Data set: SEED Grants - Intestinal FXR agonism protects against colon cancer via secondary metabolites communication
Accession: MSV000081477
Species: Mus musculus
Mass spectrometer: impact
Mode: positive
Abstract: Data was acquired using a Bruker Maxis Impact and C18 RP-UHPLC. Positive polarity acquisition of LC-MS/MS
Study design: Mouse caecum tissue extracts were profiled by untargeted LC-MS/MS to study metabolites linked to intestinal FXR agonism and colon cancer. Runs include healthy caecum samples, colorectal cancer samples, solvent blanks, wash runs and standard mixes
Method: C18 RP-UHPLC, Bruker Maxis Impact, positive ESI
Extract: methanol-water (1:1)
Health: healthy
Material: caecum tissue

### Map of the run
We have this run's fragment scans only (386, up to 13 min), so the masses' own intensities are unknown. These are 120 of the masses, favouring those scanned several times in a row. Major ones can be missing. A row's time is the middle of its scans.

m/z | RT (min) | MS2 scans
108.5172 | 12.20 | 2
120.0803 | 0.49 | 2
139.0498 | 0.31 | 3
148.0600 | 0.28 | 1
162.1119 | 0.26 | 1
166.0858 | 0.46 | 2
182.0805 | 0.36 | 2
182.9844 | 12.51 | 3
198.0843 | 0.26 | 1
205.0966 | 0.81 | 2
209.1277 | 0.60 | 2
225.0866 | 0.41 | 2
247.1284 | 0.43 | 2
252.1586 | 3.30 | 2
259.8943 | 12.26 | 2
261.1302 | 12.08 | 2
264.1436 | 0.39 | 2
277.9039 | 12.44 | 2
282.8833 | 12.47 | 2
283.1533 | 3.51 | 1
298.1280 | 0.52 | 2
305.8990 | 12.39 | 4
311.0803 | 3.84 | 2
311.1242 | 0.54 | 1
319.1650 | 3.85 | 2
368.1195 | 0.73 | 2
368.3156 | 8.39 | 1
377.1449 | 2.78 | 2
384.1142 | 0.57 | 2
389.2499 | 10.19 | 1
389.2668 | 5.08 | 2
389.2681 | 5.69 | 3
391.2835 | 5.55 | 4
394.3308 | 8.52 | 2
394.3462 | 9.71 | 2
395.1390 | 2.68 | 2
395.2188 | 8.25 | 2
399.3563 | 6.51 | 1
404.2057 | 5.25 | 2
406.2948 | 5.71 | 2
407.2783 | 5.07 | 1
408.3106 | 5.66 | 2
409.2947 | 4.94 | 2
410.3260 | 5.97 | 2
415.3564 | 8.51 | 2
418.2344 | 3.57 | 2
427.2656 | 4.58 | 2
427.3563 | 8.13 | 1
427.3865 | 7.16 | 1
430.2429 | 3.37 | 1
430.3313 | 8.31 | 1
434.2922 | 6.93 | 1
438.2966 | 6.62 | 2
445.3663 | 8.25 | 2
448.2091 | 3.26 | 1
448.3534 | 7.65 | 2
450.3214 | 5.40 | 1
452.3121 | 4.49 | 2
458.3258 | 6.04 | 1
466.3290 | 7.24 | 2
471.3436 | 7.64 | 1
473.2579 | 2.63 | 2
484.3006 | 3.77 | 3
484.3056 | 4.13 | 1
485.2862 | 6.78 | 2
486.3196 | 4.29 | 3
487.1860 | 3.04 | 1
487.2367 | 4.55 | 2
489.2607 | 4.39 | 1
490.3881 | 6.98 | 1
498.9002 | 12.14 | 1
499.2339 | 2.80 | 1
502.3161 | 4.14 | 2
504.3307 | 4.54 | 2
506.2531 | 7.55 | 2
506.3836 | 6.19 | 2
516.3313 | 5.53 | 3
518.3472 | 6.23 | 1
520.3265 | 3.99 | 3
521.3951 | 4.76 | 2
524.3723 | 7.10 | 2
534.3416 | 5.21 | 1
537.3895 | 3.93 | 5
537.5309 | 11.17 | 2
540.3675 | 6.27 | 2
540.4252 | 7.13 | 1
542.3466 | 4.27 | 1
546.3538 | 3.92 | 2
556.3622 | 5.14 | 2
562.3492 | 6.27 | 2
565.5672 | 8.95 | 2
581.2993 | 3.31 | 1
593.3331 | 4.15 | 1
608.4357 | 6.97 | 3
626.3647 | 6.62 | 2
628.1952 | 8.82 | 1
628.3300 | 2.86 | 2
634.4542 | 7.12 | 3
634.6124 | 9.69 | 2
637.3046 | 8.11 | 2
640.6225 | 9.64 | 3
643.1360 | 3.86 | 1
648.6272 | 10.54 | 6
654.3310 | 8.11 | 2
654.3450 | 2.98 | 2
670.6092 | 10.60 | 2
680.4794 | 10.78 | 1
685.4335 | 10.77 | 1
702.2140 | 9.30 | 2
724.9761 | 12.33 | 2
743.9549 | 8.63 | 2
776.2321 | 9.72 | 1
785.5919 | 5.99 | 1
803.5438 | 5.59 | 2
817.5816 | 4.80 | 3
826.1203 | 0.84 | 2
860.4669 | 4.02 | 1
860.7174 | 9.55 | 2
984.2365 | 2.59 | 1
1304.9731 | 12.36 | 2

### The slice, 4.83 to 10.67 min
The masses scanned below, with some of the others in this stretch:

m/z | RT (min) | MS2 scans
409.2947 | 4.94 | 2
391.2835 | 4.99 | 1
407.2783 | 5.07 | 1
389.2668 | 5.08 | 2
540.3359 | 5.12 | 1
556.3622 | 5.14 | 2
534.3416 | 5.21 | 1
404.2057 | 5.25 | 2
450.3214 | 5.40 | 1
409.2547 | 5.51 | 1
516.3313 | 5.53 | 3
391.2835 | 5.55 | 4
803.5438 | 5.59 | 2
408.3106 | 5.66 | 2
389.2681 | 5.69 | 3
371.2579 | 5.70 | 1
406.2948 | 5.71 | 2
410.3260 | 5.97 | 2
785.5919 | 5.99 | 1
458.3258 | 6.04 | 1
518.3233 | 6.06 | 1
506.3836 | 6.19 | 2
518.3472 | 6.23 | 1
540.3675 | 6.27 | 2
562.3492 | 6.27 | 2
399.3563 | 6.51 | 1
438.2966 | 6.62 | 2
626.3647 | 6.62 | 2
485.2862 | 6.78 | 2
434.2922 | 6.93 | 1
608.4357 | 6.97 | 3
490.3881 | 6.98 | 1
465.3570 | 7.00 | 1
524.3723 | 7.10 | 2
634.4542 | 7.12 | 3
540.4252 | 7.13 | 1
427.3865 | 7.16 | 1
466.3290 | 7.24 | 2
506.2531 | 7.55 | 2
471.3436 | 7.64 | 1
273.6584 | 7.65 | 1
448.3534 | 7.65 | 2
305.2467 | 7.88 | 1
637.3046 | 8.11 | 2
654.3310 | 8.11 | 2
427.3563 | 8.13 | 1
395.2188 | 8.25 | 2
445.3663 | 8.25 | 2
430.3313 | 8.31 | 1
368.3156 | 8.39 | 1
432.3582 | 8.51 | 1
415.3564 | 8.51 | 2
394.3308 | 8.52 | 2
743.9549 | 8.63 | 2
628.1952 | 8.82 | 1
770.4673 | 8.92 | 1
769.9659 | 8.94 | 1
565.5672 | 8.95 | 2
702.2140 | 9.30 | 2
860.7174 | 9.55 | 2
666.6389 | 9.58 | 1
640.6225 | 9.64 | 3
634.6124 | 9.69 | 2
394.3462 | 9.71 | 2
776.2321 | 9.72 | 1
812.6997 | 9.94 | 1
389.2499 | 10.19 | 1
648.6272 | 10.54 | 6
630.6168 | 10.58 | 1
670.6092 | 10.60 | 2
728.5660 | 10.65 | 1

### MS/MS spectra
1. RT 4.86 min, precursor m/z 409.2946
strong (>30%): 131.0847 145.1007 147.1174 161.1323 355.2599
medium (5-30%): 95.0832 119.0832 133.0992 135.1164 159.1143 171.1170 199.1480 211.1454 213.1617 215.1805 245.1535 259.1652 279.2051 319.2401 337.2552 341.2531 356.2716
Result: Ion formula C24H41O5+; adduct and structure open.

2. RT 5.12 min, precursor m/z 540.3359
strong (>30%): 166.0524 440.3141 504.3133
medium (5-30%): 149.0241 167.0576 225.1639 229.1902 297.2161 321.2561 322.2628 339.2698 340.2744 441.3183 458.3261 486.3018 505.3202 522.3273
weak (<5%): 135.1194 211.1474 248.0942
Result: Ion C29H50NO6S+, likely [M+H]+ of C29H49NO6S; structure open.
Structure candidates for C29H49NO6S [M+H]+, most likely first:
  CC(CCC(=O)NC(CCS(C)=O)C(=O)O)C1CCC2C3CCC4CC(O)CCC4(C)C3CC(O)C12C (in silico): 19%
  something else: 81%
Fragment ions:
  166.0524 C5H12NO3S+
  211.1474 C16H19+
  225.1639 C17H21+
  248.0942 C10H18NO4S+
  339.2698 C21H39OS+
  440.3141 C28H42NO3+
  486.3018 C29H44NO3S+ (loss of 3 H2O)
  504.3133 C29H46NO4S+ (loss of 2 H2O)
  505.3202 C29H47NO4S+•

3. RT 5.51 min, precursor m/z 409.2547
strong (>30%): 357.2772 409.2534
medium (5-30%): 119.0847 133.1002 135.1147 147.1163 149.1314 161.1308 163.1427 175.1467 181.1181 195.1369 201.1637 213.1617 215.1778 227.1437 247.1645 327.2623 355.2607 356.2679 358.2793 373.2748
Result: Small ions: 163.1427 C7H19N2O2+, 149.1314 C11H17+, 147.1163 C11H15+, 133.1002 C10H13+, 119.0847 C9H11+.

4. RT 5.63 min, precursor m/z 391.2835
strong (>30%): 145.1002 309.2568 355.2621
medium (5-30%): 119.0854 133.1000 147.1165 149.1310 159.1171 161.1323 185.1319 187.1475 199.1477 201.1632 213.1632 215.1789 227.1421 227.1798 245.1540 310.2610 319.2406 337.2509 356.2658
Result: C24H38O4, seen as [M+H]+. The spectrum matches 12-Ketolithocholic acid, CC(CCC(=O)O)C1CCC2C3CCC4CC(O)CCC4(C)C3CC(=O)C12C (MSI level 2).
Fragment ions:
  119.0854 C9H11+
  133.1000 C10H13+
  145.1002 C11H13+
  147.1165 C11H15+
  149.1310 C11H17+
  159.1171 C12H15+
  161.1323 C12H17+
  185.1319 C14H17+
  187.1475 C14H19+
  199.1477 C15H19+
  201.1632 C15H21+
  213.1632 C16H21+
  215.1789 C16H23+
  227.1798 C17H23+
  245.1540 C16H21O2+
  309.2568 C23H33+
  319.2406 C24H31+
  337.2509 C24H33O+ (loss of 3 H2O)
  355.2621 C24H35O2+ (loss of 2 H2O)

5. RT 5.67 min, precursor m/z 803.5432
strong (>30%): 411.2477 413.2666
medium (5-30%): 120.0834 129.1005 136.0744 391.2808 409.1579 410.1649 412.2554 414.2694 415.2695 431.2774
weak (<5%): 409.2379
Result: Elutes with scan 4, and the two masses fit one molecule, C24H38O4, as [M+H]+ there and [2M+Na]+ here. The ion is then C48H76NaO8+.
Fragment ions:
  409.2379 C26H33O4+
  411.2477 C24H36NaO4+
  412.2554 C24H37NaO4+•

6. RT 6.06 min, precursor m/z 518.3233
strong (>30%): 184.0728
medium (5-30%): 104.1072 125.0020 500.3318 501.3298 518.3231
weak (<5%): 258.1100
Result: lysophosphatidylcholine; LPC 18:3; C26H48NO7P; [M+H]+.
Fragment ions:
  104.1072 C5H14NO+
  184.0728 C5H15NO4P+
  518.3231 C26H49NO7P+ (precursor)

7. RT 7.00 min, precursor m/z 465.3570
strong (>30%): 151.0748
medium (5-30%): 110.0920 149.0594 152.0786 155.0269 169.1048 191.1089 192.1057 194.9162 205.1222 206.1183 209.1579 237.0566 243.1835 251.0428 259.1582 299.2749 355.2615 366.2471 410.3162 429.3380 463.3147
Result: Tentative composition C28H49O5+.
Fragment ions:
  149.0594 C9H9O2+
  151.0748 C9H11O2+
  205.1222 C13H17O2+

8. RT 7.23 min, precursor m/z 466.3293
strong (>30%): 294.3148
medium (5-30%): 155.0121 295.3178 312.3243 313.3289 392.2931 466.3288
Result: Ion C23H49NO6P+, likely [M+H]+ of C23H48NO6P; structure open.
Structure candidates for C23H48NO6P [M+H]+, most likely first:
  CCCCCCCCC=CCCCCCCCCNCCOP(=O)(O)OCC(O)CO (in silico): 9%
  something else: 91%
Fragment ions:
  294.3148 C20H40N+
  312.3243 C20H42NO+
  466.3288 C23H49NO6P+ (precursor)

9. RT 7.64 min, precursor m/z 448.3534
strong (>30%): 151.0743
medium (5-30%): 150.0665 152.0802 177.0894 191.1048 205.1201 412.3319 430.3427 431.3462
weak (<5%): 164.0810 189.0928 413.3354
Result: Formula only (level 4): C26H45N3O3, [M+H]+.
Fragment ions:
  151.0743 C9H11O2+
  164.0810 C8H10N3O+
  177.0894 C11H13O2+
  412.3319 C26H42N3O+ (loss of 2 H2O)
  430.3427 C26H44N3O2+ (loss of H2O)

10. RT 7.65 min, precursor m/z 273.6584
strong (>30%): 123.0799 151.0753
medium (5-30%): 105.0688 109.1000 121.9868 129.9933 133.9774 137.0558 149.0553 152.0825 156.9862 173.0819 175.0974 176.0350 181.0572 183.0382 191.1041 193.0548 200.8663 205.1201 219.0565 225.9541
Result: Unknown.

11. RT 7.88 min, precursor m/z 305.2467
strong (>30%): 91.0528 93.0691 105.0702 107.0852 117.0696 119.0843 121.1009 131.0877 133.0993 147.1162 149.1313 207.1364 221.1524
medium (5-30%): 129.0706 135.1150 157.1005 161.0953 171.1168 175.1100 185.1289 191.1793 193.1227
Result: Ion formula C20H33O2+; adduct and structure open.
Fragment ions:
  93.0691 C7H9+
  105.0702 C8H9+
  107.0852 C8H11+
  117.0696 C9H9+
  119.0843 C9H11+
  121.1009 C9H13+
  147.1162 C11H15+
  149.1313 C11H17+
  157.1005 C12H13+
  161.0953 C11H13O+
  191.1793 C14H23+
  207.1364 C13H19O2+ (loss of C7H14)
  221.1524 C14H21O2+ (loss of C6H12)

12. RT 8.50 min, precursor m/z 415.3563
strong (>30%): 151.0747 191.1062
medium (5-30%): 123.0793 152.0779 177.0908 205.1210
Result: Tentative composition C28H47O2+.
Fragment ions:
  123.0793 C8H11O+
  151.0747 C9H11O2+
  177.0908 C11H13O2+
  191.1062 C12H15O2+
  205.1210 C13H17O2+

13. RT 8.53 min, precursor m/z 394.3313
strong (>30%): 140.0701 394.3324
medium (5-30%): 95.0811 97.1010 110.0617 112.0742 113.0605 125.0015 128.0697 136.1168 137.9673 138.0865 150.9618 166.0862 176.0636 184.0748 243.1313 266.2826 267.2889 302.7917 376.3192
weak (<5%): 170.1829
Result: Ion formula C24H44NO3+; adduct and structure open.
Fragment ions:
  97.1010 C7H13+
  128.0697 C6H10NO2+
  140.0701 C7H10NO2+
  166.0862 C9H12NO2+
  266.2826 C18H36N+
  376.3192 C24H42NO2+ (loss of H2O)
  394.3324 C24H44NO3+ (precursor)

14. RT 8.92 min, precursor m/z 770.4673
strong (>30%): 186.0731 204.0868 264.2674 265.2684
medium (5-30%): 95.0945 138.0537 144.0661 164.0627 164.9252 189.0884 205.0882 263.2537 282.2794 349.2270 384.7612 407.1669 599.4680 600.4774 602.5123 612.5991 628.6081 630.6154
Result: Tentative composition C40H68NO13+.
Fragment ions:
  138.0537 C7H8NO2+
  204.0868 C8H14NO5+
  264.2674 C18H34N+
  282.2794 C18H36NO+
  407.1669 C21H27O8+
  599.4680 C38H63O5+

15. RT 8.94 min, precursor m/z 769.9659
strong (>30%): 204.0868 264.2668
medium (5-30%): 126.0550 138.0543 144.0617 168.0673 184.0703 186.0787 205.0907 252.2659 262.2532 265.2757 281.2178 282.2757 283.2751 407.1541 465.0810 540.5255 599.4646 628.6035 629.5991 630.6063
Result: Small ions: 126.0550 C6H8NO2+.

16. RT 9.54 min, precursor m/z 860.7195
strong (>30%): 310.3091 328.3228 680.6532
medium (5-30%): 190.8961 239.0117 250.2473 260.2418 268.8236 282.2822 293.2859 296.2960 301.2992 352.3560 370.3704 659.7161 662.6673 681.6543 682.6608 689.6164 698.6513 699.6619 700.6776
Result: Ion C49H98NO10+, likely [M+H]+ of C49H97NO10; structure open.
Fragment ions:
  310.3091 C20H40NO+
  352.3560 C23H46NO+
  680.6532 C43H86NO4+
  698.6513 C47H86O3+•
  699.6619 C47H87O3+
  700.6776 C43H90NO5+

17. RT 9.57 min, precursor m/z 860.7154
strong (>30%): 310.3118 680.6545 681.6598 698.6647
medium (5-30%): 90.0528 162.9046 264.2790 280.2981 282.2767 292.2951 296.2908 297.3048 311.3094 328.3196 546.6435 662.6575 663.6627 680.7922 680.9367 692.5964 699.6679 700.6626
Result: Ion C49H98NO10+, likely [M+H]+ of C49H97NO10; structure open.
Fragment ions:
  280.2981 C19H38N+
  282.2767 C18H36NO+
  328.3196 C20H42NO2+
  662.6575 C47H84N+
  680.6545 C43H86NO4+
  698.6647 C43H88NO5+

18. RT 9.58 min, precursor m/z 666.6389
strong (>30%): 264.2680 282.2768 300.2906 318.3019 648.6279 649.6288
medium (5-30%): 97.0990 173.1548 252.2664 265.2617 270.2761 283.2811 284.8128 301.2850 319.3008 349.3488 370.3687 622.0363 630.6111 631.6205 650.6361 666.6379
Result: Tentative composition C42H84NO4+. The call may need more than this one scan.
Fragment ions:
  252.2664 C17H34N+
  264.2680 C18H34N+
  282.2768 C18H36NO+
  648.6279 C42H82NO3+ (loss of H2O)
  666.6379 C42H84NO4+ (precursor)

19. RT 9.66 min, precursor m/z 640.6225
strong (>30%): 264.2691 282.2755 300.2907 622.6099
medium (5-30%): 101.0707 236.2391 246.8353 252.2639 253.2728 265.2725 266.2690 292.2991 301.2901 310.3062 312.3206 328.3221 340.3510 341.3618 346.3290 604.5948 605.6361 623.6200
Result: Ion formula C40H82NO4+; adduct and structure open. This scan alone may not settle the call.

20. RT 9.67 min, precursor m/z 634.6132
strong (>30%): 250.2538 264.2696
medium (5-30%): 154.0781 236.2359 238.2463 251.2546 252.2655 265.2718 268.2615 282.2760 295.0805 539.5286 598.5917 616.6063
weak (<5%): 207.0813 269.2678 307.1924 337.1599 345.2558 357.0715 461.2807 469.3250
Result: Cer 41:2;O2, C41H79NO3, [M+H]+; ceramide by its class-specific fragments.
Fragment ions:
  236.2359 C16H30N+
  268.2615 C17H34NO+
  598.5917 C41H76NO+ (loss of 2 H2O)

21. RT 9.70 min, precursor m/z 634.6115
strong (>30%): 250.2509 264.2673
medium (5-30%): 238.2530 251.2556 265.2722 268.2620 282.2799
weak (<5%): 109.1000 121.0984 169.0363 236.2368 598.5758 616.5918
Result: Lipid: Cer 41:2;O2 (C41H79NO3, [M+H]+).
Fragment ions:
  109.1000 C8H13+
  236.2368 C16H30N+
  238.2530 C16H32N+
  250.2509 C17H32N+
  264.2673 C18H34N+
  268.2620 C17H34NO+

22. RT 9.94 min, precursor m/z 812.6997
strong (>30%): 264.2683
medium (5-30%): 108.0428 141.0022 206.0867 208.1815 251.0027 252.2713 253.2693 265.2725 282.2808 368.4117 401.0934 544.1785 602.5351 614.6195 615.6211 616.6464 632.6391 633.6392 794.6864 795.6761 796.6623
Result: The fragments point to hexosylceramide: HexCer 18:1;O2/24:0, C48H93NO8, [M+H]+.
Fragment ions:
  264.2683 C18H34N+
  602.5351 C35H72NO6+
  614.6195 C42H80NO+
  794.6864 C48H92NO7+ (loss of H2O)
  796.6623 C47H90NO8+ (loss of CH4)

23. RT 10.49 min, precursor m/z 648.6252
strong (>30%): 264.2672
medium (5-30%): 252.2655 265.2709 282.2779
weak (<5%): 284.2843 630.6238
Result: Level 3: Cer 18:1;O2/24:1 | C42H81NO3 | [M+H]+. Double-bond positions are not determined.
Fragment ions:
  264.2672 C18H34N+
  282.2779 C18H36NO+

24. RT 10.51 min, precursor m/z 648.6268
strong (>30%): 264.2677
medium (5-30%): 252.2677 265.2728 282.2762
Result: [M+H]+ of Cer 18:1;O2/24:1, C42H81NO3 (rule-based lipid annotation).
Fragment ions:
  252.2677 C17H34N+
  264.2677 C18H34N+

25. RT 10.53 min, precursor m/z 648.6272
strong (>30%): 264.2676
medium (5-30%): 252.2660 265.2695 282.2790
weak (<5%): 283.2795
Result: ceramide; Cer 18:1;O2/24:1; C42H81NO3; [M+H]+. Double-bond positions are not determined.
Fragment ions:
  264.2676 C18H34N+
  282.2790 C18H36NO+

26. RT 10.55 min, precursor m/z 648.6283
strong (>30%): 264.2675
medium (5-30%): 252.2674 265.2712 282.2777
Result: Cer 18:1;O2/24:1, C42H81NO3, [M+H]+; ceramide by its class-specific fragments. Double-bond positions are not determined.
Fragment ions:
  252.2674 C17H34N+
  264.2675 C18H34N+
  282.2777 C18H36NO+

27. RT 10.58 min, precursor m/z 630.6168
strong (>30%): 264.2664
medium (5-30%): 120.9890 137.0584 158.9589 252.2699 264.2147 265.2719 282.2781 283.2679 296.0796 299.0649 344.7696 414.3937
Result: Elutes with scan 23, and together they fit one molecule, C42H81NO3, as [M+H]+ there and [M+H-H2O]+ here. Cer 18:1;O2/24:1, C42H81NO3, [M+H-H2O]+; ceramide by its class-specific fragments. Double-bond positions are not determined.
Fragment ions:
  137.0584 C8H9O2+
  264.2664 C18H34N+
  282.2781 C18H36NO+

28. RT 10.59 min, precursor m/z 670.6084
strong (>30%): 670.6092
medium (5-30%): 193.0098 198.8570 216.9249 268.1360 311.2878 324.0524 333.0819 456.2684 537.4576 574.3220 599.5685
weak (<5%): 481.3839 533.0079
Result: Appears at about the same time as scan 23, and together they fit one molecule, C42H81NO3, as [M+H]+ there and [M+Na]+ here. That would make the ion C42H81NNaO3+.

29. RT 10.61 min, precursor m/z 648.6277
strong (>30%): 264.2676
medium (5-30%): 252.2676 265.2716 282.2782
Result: Cer 18:1;O2/24:1, C42H81NO3, [M+H]+; ceramide by its class-specific fragments.
Fragment ions:
  252.2676 C17H34N+
  264.2676 C18H34N+
  282.2782 C18H36NO+

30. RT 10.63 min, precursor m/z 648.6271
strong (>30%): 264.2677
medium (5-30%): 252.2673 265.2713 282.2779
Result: ceramide; Cer 18:1;O2/24:1; C42H81NO3; [M+H]+.
Fragment ions:
  252.2673 C17H34N+
  264.2677 C18H34N+
  282.2779 C18H36NO+

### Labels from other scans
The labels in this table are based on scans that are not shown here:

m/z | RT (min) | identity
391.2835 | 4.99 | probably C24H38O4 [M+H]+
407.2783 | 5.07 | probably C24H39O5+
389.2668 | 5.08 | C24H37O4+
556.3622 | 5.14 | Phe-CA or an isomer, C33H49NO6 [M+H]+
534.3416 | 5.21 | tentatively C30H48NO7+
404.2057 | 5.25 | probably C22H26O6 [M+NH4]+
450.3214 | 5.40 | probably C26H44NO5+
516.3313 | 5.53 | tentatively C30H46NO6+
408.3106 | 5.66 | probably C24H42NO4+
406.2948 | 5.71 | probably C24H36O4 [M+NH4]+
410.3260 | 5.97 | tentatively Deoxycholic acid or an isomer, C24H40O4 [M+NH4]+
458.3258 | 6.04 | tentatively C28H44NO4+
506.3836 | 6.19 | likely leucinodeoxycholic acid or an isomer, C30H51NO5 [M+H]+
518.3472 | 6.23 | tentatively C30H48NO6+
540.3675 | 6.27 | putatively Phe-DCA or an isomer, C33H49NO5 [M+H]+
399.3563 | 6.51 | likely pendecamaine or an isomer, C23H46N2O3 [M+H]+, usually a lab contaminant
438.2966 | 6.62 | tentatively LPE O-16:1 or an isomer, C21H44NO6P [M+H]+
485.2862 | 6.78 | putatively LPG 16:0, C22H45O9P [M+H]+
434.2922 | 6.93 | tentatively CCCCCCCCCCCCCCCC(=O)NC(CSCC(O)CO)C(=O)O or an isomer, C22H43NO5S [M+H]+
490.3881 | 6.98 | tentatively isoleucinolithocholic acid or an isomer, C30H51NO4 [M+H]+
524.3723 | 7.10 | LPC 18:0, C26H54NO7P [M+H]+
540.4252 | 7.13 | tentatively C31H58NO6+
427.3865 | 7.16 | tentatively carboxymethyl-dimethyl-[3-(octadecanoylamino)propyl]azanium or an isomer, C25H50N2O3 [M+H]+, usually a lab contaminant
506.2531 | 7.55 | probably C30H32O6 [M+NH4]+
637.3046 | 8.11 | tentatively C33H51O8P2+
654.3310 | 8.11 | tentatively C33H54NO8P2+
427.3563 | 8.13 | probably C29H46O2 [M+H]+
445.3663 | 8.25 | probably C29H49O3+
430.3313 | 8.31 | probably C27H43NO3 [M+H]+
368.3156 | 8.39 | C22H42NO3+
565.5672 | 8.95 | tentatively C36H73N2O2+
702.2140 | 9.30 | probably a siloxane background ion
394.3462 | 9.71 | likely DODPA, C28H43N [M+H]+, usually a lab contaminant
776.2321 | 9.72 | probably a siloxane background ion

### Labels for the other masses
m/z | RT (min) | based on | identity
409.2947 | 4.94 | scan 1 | probably C24H41O5+
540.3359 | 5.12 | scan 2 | probably C29H49NO6S [M+H]+
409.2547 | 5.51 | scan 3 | no label
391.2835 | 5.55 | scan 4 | putatively 12-Ketolithocholic acid, C24H38O4 [M+H]+
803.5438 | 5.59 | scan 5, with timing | probably [2M+Na]+ of the molecule that gives 391.2835 (putatively 12-Ketolithocholic acid)
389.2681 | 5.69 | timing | probably [M+H]+ of the molecule that gives 406.2948 (C24H36O4)
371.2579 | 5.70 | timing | probably [M+H-H2O]+ of the molecule that gives 406.2948 (C24H36O4)
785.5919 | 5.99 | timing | probably [2M+H]+ of the molecule that gives 410.3260 (tentatively Deoxycholic acid or an isomer)
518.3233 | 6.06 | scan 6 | LPC 18:3, C26H48NO7P [M+H]+
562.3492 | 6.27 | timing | probably [M+Na]+ of the molecule that gives 540.3675 (putatively Phe-DCA or an isomer)
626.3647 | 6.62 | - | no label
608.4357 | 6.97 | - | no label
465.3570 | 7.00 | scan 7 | tentatively C28H49O5+
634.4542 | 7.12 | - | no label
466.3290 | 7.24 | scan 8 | probably C23H48NO6P [M+H]+
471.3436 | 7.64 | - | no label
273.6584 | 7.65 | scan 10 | no label
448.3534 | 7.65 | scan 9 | probably C26H45N3O3 [M+H]+
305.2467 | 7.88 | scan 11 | C20H33O2+
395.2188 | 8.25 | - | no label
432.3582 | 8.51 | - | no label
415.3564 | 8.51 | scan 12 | tentatively C28H47O2+
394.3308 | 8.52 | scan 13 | C24H44NO3+
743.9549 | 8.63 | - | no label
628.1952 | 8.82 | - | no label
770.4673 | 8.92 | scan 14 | tentatively C40H68NO13+
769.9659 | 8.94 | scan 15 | no label
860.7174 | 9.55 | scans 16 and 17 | probably C49H97NO10 [M+H]+
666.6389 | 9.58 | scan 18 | tentatively C42H84NO4+
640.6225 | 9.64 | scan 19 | probably C40H82NO4+
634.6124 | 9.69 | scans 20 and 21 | Cer 41:2;O2, C41H79NO3 [M+H]+
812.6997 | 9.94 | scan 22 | HexCer 18:1;O2/24:0, C48H93NO8 [M+H]+
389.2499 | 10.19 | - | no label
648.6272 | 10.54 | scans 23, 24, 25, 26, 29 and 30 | Cer 18:1;O2/24:1, C42H81NO3 [M+H]+
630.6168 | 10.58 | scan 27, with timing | probably [M+H-H2O]+ of the molecule that gives 648.6272 (Cer 18:1;O2/24:1)
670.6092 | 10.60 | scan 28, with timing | probably [M+Na]+ of the molecule that gives 648.6272 (Cer 18:1;O2/24:1)
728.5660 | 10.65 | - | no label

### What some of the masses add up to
- At 5.55 min, 2 masses probably come from one molecule, putatively 12-Ketolithocholic acid (C24H38O4): 391.2835 [M+H]+ and 803.5438 [2M+Na]+.
- At 5.71 min, 3 masses probably come from one molecule, C24H36O4: 406.2948 [M+NH4]+, 389.2681 [M+H]+ and 371.2579 [M+H-H2O]+.
- At 5.97 min, 2 masses probably come from one molecule, tentatively Deoxycholic acid or an isomer (C24H40O4): 410.3260 [M+NH4]+ and 785.5919 [2M+H]+.
- At 6.27 min, 2 masses probably come from one molecule, putatively Phe-DCA or an isomer (C33H49NO5): 540.3675 [M+H]+ and 562.3492 [M+Na]+.
- At 10.54 min, 3 masses probably come from one molecule, Cer 18:1;O2/24:1 (C42H81NO3): 648.6272 [M+H]+, 670.6092 [M+Na]+ and 630.6168 [M+H-H2O]+.